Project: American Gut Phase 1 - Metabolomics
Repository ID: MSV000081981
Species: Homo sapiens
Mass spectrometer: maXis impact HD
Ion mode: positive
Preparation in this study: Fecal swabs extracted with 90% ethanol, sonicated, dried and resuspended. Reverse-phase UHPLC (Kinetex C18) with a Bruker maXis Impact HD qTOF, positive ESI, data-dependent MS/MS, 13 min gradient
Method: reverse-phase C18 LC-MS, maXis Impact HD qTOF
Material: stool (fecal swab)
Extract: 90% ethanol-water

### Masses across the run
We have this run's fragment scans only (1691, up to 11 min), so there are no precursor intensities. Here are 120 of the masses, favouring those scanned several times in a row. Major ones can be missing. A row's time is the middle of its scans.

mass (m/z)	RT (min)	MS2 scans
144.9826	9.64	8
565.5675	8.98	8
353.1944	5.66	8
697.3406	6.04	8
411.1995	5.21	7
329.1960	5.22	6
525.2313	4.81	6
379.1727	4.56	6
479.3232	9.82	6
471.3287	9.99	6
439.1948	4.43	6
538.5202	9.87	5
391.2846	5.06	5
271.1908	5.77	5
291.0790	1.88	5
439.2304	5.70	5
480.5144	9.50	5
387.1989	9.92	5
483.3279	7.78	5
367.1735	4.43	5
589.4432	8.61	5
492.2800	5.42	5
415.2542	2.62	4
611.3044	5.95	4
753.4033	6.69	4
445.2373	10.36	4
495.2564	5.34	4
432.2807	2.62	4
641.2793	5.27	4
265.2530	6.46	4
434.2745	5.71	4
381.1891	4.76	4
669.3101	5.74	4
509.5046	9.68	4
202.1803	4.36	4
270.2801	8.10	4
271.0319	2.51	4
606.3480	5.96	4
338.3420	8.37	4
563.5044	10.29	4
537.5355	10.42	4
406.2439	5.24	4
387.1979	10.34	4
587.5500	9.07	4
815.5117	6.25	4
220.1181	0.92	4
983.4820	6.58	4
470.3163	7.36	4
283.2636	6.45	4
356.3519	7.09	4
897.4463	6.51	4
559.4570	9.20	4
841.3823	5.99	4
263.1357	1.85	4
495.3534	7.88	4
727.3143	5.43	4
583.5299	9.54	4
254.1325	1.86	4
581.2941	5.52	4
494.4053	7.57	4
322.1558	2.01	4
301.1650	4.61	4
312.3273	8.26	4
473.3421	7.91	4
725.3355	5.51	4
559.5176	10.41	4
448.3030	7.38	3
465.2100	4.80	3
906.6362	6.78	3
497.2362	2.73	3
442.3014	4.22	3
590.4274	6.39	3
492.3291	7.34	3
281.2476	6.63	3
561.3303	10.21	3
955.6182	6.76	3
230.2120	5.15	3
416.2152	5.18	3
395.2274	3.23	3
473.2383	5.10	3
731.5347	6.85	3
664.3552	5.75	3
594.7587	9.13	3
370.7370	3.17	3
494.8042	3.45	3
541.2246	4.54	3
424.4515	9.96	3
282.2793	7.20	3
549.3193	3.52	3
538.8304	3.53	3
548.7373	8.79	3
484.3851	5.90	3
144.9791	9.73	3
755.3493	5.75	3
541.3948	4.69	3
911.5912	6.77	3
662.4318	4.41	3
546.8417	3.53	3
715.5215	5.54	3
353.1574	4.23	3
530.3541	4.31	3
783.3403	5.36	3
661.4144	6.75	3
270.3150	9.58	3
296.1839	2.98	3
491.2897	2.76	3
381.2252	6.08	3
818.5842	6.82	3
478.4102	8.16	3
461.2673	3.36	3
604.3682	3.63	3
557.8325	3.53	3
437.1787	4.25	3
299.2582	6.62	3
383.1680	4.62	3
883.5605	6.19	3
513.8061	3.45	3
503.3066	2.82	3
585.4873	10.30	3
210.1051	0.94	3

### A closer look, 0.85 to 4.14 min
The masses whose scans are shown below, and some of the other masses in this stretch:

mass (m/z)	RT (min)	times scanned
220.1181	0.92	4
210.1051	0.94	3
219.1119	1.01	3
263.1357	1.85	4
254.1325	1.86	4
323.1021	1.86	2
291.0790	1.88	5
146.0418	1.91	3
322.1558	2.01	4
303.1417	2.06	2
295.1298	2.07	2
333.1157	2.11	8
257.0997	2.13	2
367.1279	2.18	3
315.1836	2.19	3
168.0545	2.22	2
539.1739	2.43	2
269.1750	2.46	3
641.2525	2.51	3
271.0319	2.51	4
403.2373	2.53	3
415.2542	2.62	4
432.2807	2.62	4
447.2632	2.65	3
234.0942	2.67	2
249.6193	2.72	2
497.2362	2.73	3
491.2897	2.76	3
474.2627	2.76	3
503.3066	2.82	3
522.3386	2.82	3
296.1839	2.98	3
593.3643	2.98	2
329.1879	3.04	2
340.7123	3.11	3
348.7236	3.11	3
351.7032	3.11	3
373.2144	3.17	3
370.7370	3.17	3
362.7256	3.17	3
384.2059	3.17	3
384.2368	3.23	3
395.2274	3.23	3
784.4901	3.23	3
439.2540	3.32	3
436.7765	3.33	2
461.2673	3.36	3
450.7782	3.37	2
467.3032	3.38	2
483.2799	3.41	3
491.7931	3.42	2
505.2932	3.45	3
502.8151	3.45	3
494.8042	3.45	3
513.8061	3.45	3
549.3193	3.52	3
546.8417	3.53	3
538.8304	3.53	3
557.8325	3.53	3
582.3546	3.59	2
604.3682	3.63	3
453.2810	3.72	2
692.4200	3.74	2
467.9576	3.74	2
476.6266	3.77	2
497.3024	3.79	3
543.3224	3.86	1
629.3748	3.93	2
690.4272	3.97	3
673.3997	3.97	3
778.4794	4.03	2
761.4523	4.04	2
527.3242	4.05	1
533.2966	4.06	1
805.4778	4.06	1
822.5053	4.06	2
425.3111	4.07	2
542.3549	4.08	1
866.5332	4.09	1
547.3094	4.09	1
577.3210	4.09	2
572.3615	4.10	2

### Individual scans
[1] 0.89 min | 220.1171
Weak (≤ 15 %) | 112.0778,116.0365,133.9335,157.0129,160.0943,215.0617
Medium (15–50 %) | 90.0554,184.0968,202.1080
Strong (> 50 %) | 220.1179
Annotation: Tentatively pantothenic acid, CC(C)(CO)C(O)C(=O)NCCC(=O)O or a related isomer (C9H17NO5, [M+H]+). Estimated probability 0.65.
Candidates for C9H17NO5 [M+H]+, with the chance of each:
- 0.43 pantothenic acid, CC(C)(CO)C(O)C(=O)NCCC(=O)O
- 0.57 not listed
Peaks:
- 220.1179 C9H18NO5+ precursor
- 202.1080 C9H16NO4+ (loss of H2O)
- 184.0968 C9H14NO3+ (loss of 2 H2O)
- 90.0554 C3H8NO2+

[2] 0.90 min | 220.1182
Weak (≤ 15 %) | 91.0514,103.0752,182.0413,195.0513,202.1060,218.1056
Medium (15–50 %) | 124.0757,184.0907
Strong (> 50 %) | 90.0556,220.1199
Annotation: Formula candidates: C9H18NO5+ 0.89. Top candidate: [M+H]+ of C9H17NO5. If C9H18NO5+: fragments: 202.1060 C9H16NO4+, 124.0757 C7H10NO+, 103.0752 C5H11O2+, 90.0556 C3H8NO2+. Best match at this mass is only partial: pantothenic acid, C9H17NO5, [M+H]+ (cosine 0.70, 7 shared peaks).

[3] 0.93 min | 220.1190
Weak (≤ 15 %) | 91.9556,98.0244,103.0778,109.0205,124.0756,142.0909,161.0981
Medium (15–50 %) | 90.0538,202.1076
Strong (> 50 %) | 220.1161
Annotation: Tentatively pantothenic acid, CC(C)(CO)C(O)C(=O)NCCC(=O)O or a related isomer (C9H17NO5, [M+H]+). Estimated probability 0.63.
Candidates for C9H17NO5 [M+H]+, with the chance of each:
- 0.43 pantothenic acid, CC(C)(CO)C(O)C(=O)NCCC(=O)O
- 0.57 not listed
Peaks:
- 220.1161 C9H18NO5+ precursor
- 202.1076 C9H16NO4+ (loss of H2O)
- 124.0756 C7H10NO+
- 98.0244 C4H4NO2+
- 90.0538 C3H8NO2+

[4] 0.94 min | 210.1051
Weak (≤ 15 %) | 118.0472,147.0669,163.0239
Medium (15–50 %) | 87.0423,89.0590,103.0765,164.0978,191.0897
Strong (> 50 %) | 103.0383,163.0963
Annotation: No confident formula. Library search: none.

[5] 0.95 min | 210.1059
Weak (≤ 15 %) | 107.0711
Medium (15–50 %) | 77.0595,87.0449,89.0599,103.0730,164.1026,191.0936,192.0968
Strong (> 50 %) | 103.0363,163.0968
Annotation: No confident formula. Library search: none.

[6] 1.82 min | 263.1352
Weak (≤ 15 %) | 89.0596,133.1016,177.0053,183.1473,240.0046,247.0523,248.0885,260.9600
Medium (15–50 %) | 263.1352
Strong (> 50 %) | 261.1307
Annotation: Ion formula probably C12H20N2NaO3+. This ion alone may not settle the call.

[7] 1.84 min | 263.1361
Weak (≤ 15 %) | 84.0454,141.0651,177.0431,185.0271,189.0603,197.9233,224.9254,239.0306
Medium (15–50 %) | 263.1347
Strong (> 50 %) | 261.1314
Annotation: Ion formula probably C12H20N2NaO3+. This ion alone may not settle the call.

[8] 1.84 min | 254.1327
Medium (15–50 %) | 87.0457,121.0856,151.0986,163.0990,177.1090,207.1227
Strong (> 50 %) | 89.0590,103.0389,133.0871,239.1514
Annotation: Small ions: 121.0856 C5H13O3+, 103.0389 C4H7O3+, 89.0590 C4H9O2+. No confident formula. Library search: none.

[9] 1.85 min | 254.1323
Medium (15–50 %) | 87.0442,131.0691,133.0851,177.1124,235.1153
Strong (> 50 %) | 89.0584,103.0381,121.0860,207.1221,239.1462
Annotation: Small ions: 103.0381 C4H7O3+. No confident formula. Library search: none.

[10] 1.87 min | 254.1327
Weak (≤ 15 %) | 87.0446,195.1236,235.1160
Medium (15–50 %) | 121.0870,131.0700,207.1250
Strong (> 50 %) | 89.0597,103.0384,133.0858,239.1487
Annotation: Small ions: 103.0384 C4H7O3+, 89.0597 C4H9O2+. No confident formula. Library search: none.

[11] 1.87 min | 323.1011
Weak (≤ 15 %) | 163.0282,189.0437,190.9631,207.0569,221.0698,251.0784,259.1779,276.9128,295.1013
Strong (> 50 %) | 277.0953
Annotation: Reads as metal adduct ion. Estimated probability 0.51.

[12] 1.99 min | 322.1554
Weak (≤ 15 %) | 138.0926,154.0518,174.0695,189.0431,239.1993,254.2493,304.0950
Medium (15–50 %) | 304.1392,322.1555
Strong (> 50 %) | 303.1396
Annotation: Ion formula probably C19H20N3O2+. This scan alone may not settle the call.

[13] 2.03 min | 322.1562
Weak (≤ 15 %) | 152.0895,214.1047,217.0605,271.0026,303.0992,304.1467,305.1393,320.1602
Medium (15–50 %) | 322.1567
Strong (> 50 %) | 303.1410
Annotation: Ion formula probably C19H20N3O2+. This scan alone may not settle the call.

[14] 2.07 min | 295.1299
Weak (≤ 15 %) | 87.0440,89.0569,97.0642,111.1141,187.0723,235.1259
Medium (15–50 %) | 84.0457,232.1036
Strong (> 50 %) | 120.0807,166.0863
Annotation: Tentatively Glutamylphenylalanine, NC(CCC(=O)NC(Cc1ccccc1)C(=O)O)C(=O)O or a related isomer (C14H18N2O5, [M+H]+). Estimated probability 0.63. Likely class: Carboxylic acids and derivatives.
Candidates for C14H18N2O5 [M+H]+, with the chance of each:
- 0.43 Glutamylphenylalanine, NC(CCC(=O)NC(Cc1ccccc1)C(=O)O)C(=O)O
- 0.57 not listed
Peaks:
- 166.0863 C9H12NO2+
- 120.0807 C8H10N+
- 97.0642 C6H9O+
- 87.0440 C4H7O2+

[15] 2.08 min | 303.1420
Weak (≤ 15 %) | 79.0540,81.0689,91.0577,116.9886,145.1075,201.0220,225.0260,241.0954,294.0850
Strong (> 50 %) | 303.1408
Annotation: Ion formula probably C17H20NO4+. What was isolated is the M+1 isotope of that ion.

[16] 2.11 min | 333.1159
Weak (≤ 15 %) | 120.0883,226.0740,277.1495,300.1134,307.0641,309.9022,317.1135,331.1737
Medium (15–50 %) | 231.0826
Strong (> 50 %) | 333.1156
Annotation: Ion formula probably C12H22NaO9+. This scan alone may not settle the call.

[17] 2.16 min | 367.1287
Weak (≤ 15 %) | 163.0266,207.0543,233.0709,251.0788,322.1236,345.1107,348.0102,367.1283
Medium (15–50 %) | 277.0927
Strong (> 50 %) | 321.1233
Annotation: Ion formula probably C18H18F3N2O3+. This scan alone may not settle the call.

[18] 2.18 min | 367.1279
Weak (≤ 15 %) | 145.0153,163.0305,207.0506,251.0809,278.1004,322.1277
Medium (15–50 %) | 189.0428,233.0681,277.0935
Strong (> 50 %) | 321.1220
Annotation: C18H18F3N2O3+; most likely C18H17F3N2O3 as [M+H]+. No structure assigned. This scan alone may not settle the call. Estimated probability 0.77.
Candidates for C18H17F3N2O3 [M+H]+, with the chance of each:
- 0.25 Ridogrel, O=C(O)CCCCON=C(c1cccnc1)c1cccc(C(F)(F)F)c1
- 0.75 not listed
Peaks:
- 321.1220 C17H16F3N2O+ (loss of CH2O2)
- 278.1004 C12H15F3NO3+ (loss of C6H3N)
- 277.0935 C15H12F3N2+ (loss of C3H6O3)
- 189.0428 C10H7NO3+•

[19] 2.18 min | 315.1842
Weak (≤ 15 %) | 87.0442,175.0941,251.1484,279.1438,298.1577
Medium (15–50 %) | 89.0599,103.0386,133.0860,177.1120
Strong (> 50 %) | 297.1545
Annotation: Reads as magnesium adduct ion (MgC15H31O3S+). Estimated probability 0.50.

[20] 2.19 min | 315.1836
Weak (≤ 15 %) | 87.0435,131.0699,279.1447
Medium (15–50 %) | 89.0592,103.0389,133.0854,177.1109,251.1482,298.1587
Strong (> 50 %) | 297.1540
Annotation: Reads as magnesium adduct ion (MgC15H31O3S+). Estimated probability 0.50.

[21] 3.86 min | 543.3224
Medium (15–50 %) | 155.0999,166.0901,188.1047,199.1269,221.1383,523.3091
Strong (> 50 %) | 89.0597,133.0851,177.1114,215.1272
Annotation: Small ions: 89.0597 C4H9O2+. No confident formula. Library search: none.

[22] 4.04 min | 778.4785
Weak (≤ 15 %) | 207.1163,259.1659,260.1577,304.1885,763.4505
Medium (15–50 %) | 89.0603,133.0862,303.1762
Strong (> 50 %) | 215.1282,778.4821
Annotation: C35H72NO17+; most likely C35H68O17 as [M+NH4]+. No structure assigned. This scan alone may not settle the call. Estimated probability 0.91.
Candidates for C35H68O17 [M+NH4]+, with the chance of each:
- 0.18 O=C(O)CCCCCCCC(=O)OCCOCCOCCOCCOCCOCCOCCOCCOCCOCCOCCOCCOCCO (in silico)
- 0.82 not listed
Peaks:
- 778.4821 C35H72NO17+ precursor
- 304.1885 C18H26NO3+
- 215.1282 C11H19O4+
- 207.1163 C16H15+
- 89.0603 C4H9O2+

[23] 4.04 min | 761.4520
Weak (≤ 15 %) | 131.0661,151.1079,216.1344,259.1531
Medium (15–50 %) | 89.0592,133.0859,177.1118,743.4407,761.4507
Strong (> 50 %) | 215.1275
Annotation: Comes out with scan 22, and the two masses fit one molecule, C35H68O17, as [M+NH4]+ there and [M+H]+ here. The ion is then C35H69O17+.
Candidates for C35H68O17 [M+H]+, with the chance of each:
- 0.15 O=C(O)CCCCCCCC(=O)OCCOCCOCCOCCOCCOCCOCCOCCOCCOCCOCCOCCOCCO (in silico)
- 0.85 not listed
Peaks:
- 761.4507 C35H69O17+ precursor
- 743.4407 C35H67O16+ (loss of H2O)
- 259.1531 C13H23O5+
- 215.1275 C11H19O4+
- 89.0592 C4H9O2+

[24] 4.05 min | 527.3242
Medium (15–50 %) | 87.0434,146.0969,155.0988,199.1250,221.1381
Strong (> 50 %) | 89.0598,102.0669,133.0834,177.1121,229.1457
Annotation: Ion formula probably C28H47O9+. This scan alone may not settle the call. Some main peaks are unassigned, so the spectrum may be mixed.

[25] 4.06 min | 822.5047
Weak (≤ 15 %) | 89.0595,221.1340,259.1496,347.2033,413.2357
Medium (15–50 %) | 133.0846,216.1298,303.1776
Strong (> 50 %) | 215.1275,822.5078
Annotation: C37H76NO18+; most likely C37H72O18 as [M+NH4]+. No structure assigned. This scan alone may not settle the call. Estimated probability 0.86.
Candidates for C37H72O18 [M+NH4]+, with the chance of each:
- 0.16 O=C(O)CCCCCCCC(=O)OCCOCCOCCOCCOCCOCCOCCOCCOCCOCCOCCOCCOCCOCCO (in silico)
- 0.84 not listed
Peaks:
- 822.5078 C37H76NO18+ precursor
- 413.2357 C18H37O10+
- 215.1275 C11H19O4+
- 89.0595 C4H9O2+

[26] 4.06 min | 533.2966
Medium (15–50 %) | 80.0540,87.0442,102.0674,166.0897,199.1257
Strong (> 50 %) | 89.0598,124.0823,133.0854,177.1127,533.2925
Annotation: Ion formula probably C26H45O11+. This scan alone may not settle the call. Estimated probability 0.82.
Peaks:
- 533.2925 C26H45O11+ precursor
- 89.0598 C4H9O2+
- 87.0442 C4H7O2+

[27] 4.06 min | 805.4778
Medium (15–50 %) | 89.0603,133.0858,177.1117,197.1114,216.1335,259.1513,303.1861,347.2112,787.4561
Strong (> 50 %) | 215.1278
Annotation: Appears at about the same time as scan 25, and the two masses fit one molecule, C37H72O18, as [M+NH4]+ there and [M+H]+ here. That would make the ion C37H73O18+.
Peaks:
- 215.1278 C11H19O4+
- 89.0603 C4H9O2+

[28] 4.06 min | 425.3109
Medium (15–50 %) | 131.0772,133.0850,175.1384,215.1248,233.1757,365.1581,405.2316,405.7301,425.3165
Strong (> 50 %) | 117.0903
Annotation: [M+H]+ of C21H44O8; best candidate, uncertain: PPG (7), CC(O)COC(C)COC(C)COC(C)COC(C)COC(C)COC(C)CO.

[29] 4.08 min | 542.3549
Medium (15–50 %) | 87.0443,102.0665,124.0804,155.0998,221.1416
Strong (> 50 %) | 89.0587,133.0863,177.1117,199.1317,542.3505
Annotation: Ion formula probably C25H52NO11+. This scan alone may not settle the call. Estimated probability 0.79.
Peaks:
- 542.3505 C25H52NO11+ precursor
- 221.1416 C13H19NO2+•
- 199.1317 C11H19O3+
- 89.0587 C4H9O2+
- 87.0443 C4H7O2+

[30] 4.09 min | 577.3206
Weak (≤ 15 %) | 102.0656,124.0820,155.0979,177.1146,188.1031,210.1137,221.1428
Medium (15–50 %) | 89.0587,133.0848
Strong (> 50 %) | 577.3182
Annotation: Ion formula probably C28H49O12+. This scan alone may not settle the call.

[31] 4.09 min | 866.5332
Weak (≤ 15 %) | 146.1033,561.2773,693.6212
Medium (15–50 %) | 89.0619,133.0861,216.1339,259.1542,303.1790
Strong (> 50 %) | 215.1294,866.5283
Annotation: The ion is C39H80NO19+. This scan alone may not settle the call. Estimated probability 0.93.
Peaks:
- 866.5283 C39H80NO19+ precursor
- 561.2773 C23H45O15+
- 303.1790 C15H27O6+
- 259.1542 C13H23O5+
- 215.1294 C14H17NO+•

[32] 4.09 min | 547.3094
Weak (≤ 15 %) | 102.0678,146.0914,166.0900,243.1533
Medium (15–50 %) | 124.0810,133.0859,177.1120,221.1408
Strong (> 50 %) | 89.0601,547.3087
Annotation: Ion formula probably C27H47O11+. This scan alone may not settle the call. Estimated probability 0.79.
Peaks:
- 547.3087 C27H47O11+ precursor
- 89.0601 C4H9O2+

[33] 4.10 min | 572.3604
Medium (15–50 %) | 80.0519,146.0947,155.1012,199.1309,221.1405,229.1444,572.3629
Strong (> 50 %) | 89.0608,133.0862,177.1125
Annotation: Ion formula probably C26H54NO12+. This scan alone may not settle the call.

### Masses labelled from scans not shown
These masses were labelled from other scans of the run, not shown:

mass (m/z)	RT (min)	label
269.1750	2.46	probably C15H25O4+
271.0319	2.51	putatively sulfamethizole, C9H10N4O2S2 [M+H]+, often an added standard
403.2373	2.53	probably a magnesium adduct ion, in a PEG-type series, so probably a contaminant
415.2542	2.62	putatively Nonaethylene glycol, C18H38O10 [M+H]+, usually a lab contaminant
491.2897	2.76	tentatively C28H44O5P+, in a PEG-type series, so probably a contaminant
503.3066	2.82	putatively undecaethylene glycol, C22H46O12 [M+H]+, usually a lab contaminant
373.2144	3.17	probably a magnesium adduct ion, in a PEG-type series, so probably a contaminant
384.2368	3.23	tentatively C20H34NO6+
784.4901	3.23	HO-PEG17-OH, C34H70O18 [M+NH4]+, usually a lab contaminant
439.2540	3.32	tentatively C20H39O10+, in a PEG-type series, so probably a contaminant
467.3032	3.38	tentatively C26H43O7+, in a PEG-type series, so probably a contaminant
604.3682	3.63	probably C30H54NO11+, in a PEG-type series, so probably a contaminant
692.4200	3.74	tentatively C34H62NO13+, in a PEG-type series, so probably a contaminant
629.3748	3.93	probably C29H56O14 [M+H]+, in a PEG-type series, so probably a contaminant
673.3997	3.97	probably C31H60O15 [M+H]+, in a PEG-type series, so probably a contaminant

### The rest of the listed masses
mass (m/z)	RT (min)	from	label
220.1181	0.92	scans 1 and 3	tentatively pantothenic acid or an isomer, C9H17NO5 [M+H]+
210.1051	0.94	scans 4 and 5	unknown
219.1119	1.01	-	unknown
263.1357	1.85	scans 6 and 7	tentatively C12H20N2NaO3+
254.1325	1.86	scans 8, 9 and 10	unknown
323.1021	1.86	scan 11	probably a metal adduct ion
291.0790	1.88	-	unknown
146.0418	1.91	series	probably a PEG-type polymer or detergent, one of a series with steps of C2H4O
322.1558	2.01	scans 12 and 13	tentatively C19H20N3O2+
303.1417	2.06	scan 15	perhaps an isotope peak of C17H20NO4+
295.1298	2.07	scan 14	tentatively Glutamylphenylalanine or an isomer, C14H18N2O5 [M+H]+
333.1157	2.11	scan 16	tentatively C12H22NaO9+
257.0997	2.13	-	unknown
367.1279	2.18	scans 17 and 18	probably C18H17F3N2O3 [M+H]+
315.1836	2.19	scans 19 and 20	probably a magnesium adduct ion, in a PEG-type series, so probably a contaminant
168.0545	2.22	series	probably a PEG-type polymer or detergent, one of a series with steps of C2H4O
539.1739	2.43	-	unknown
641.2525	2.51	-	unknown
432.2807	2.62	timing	probably [M+NH4]+ of the molecule that gives 415.2542 (putatively Nonaethylene glycol), usually a lab contaminant
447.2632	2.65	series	probably a PEG-type polymer or detergent, one of a series with steps of C2H4O
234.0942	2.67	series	probably a PEG-type polymer or detergent, one of a series with steps of C2H4O
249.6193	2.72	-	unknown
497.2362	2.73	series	probably a PEG-type polymer or detergent, one of a series with steps of C2H4O
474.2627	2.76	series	probably a PEG-type polymer or detergent, one of a series with steps of C2H4O
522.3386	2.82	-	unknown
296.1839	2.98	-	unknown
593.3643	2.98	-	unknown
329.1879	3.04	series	probably a PEG-type polymer or detergent, one of a series with steps of C2H4O
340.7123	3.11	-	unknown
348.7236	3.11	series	probably a PEG-type polymer or detergent, one of a series with steps of C2H4O
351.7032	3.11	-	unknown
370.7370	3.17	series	probably a PEG-type polymer or detergent, one of a series with steps of C2H4O
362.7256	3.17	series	probably a PEG-type polymer or detergent, one of a series with steps of C2H4O
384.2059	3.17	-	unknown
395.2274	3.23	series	probably a PEG-type polymer or detergent, one of a series with steps of C2H4O
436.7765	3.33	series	probably a PEG-type polymer or detergent, one of a series with steps of C2H4O
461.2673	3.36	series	probably a PEG-type polymer or detergent, one of a series with steps of C2H4O
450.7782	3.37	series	probably a PEG-type polymer or detergent, one of a series with steps of C2H4O
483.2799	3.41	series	probably a PEG-type polymer or detergent, one of a series with steps of C2H4O
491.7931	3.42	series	probably a PEG-type polymer or detergent, one of a series with steps of C2H4O
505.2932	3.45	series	probably a PEG-type polymer or detergent, one of a series with steps of C2H4O
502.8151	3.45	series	probably a PEG-type polymer or detergent, one of a series with steps of C2H4O
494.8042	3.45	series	probably a PEG-type polymer or detergent, one of a series with steps of C2H4O
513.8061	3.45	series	probably a PEG-type polymer or detergent, one of a series with steps of C2H4O
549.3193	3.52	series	probably a PEG-type polymer or detergent, one of a series with steps of C2H4O
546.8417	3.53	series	probably a PEG-type polymer or detergent, one of a series with steps of C2H4O
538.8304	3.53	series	probably a PEG-type polymer or detergent, one of a series with steps of C2H4O
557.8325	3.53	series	probably a PEG-type polymer or detergent, one of a series with steps of C2H4O
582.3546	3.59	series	probably a PEG-type polymer or detergent, one of a series with steps of C2H4O
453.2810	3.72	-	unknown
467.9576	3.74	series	probably a PEG-type polymer or detergent, one of a series with steps of C2H4O
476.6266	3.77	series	probably a PEG-type polymer or detergent, one of a series with steps of C2H4O
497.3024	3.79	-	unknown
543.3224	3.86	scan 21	unknown
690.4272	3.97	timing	probably [M+NH4]+ of the molecule that gives 673.3997 (C31H60O15), in a PEG-type series, so probably a contaminant
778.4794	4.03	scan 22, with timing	probably [M+NH4]+ of the molecule that gives 761.4523 (C35H68O17), in a PEG-type series, so probably a contaminant
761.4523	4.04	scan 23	probably C35H68O17 [M+H]+, in a PEG-type series, so probably a contaminant
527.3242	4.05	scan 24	tentatively C28H47O9+ (the spectrum may be mixed)
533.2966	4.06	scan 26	tentatively C26H45O11+
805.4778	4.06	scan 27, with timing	probably [M+H]+ of the molecule that gives 822.5053 (C37H72O18), in a PEG-type series, so probably a contaminant
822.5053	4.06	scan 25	probably C37H72O18 [M+NH4]+, in a PEG-type series, so probably a contaminant
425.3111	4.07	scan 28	tentatively PPG (7), C21H44O8 [M+H]+, usually a lab contaminant
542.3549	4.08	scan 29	tentatively C25H52NO11+
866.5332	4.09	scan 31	probably C39H80NO19+, in a PEG-type series, so probably a contaminant
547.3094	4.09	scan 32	tentatively C27H47O11+
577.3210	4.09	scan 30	tentatively C28H49O12+
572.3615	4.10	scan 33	tentatively C26H54NO12+, in a PEG-type series, so probably a contaminant

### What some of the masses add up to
- At 2.62 min, 2 masses probably come from one molecule, putatively Nonaethylene glycol (C18H38O10), usually a lab contaminant: 415.2542 [M+H]+ and 432.2807 [M+NH4]+.
- At 3.97 min, 2 masses probably come from one molecule, C31H60O15, in a PEG-type series, so probably a contaminant: 673.3997 [M+H]+ and 690.4272 [M+NH4]+.
- At 4.04 min, 2 masses probably come from one molecule, C35H68O17, in a PEG-type series, so probably a contaminant: 761.4523 [M+H]+ and 778.4794 [M+NH4]+.
- At 4.06 min, 2 masses probably come from one molecule, C37H72O18, in a PEG-type series, so probably a contaminant: 822.5053 [M+NH4]+ and 805.4778 [M+H]+.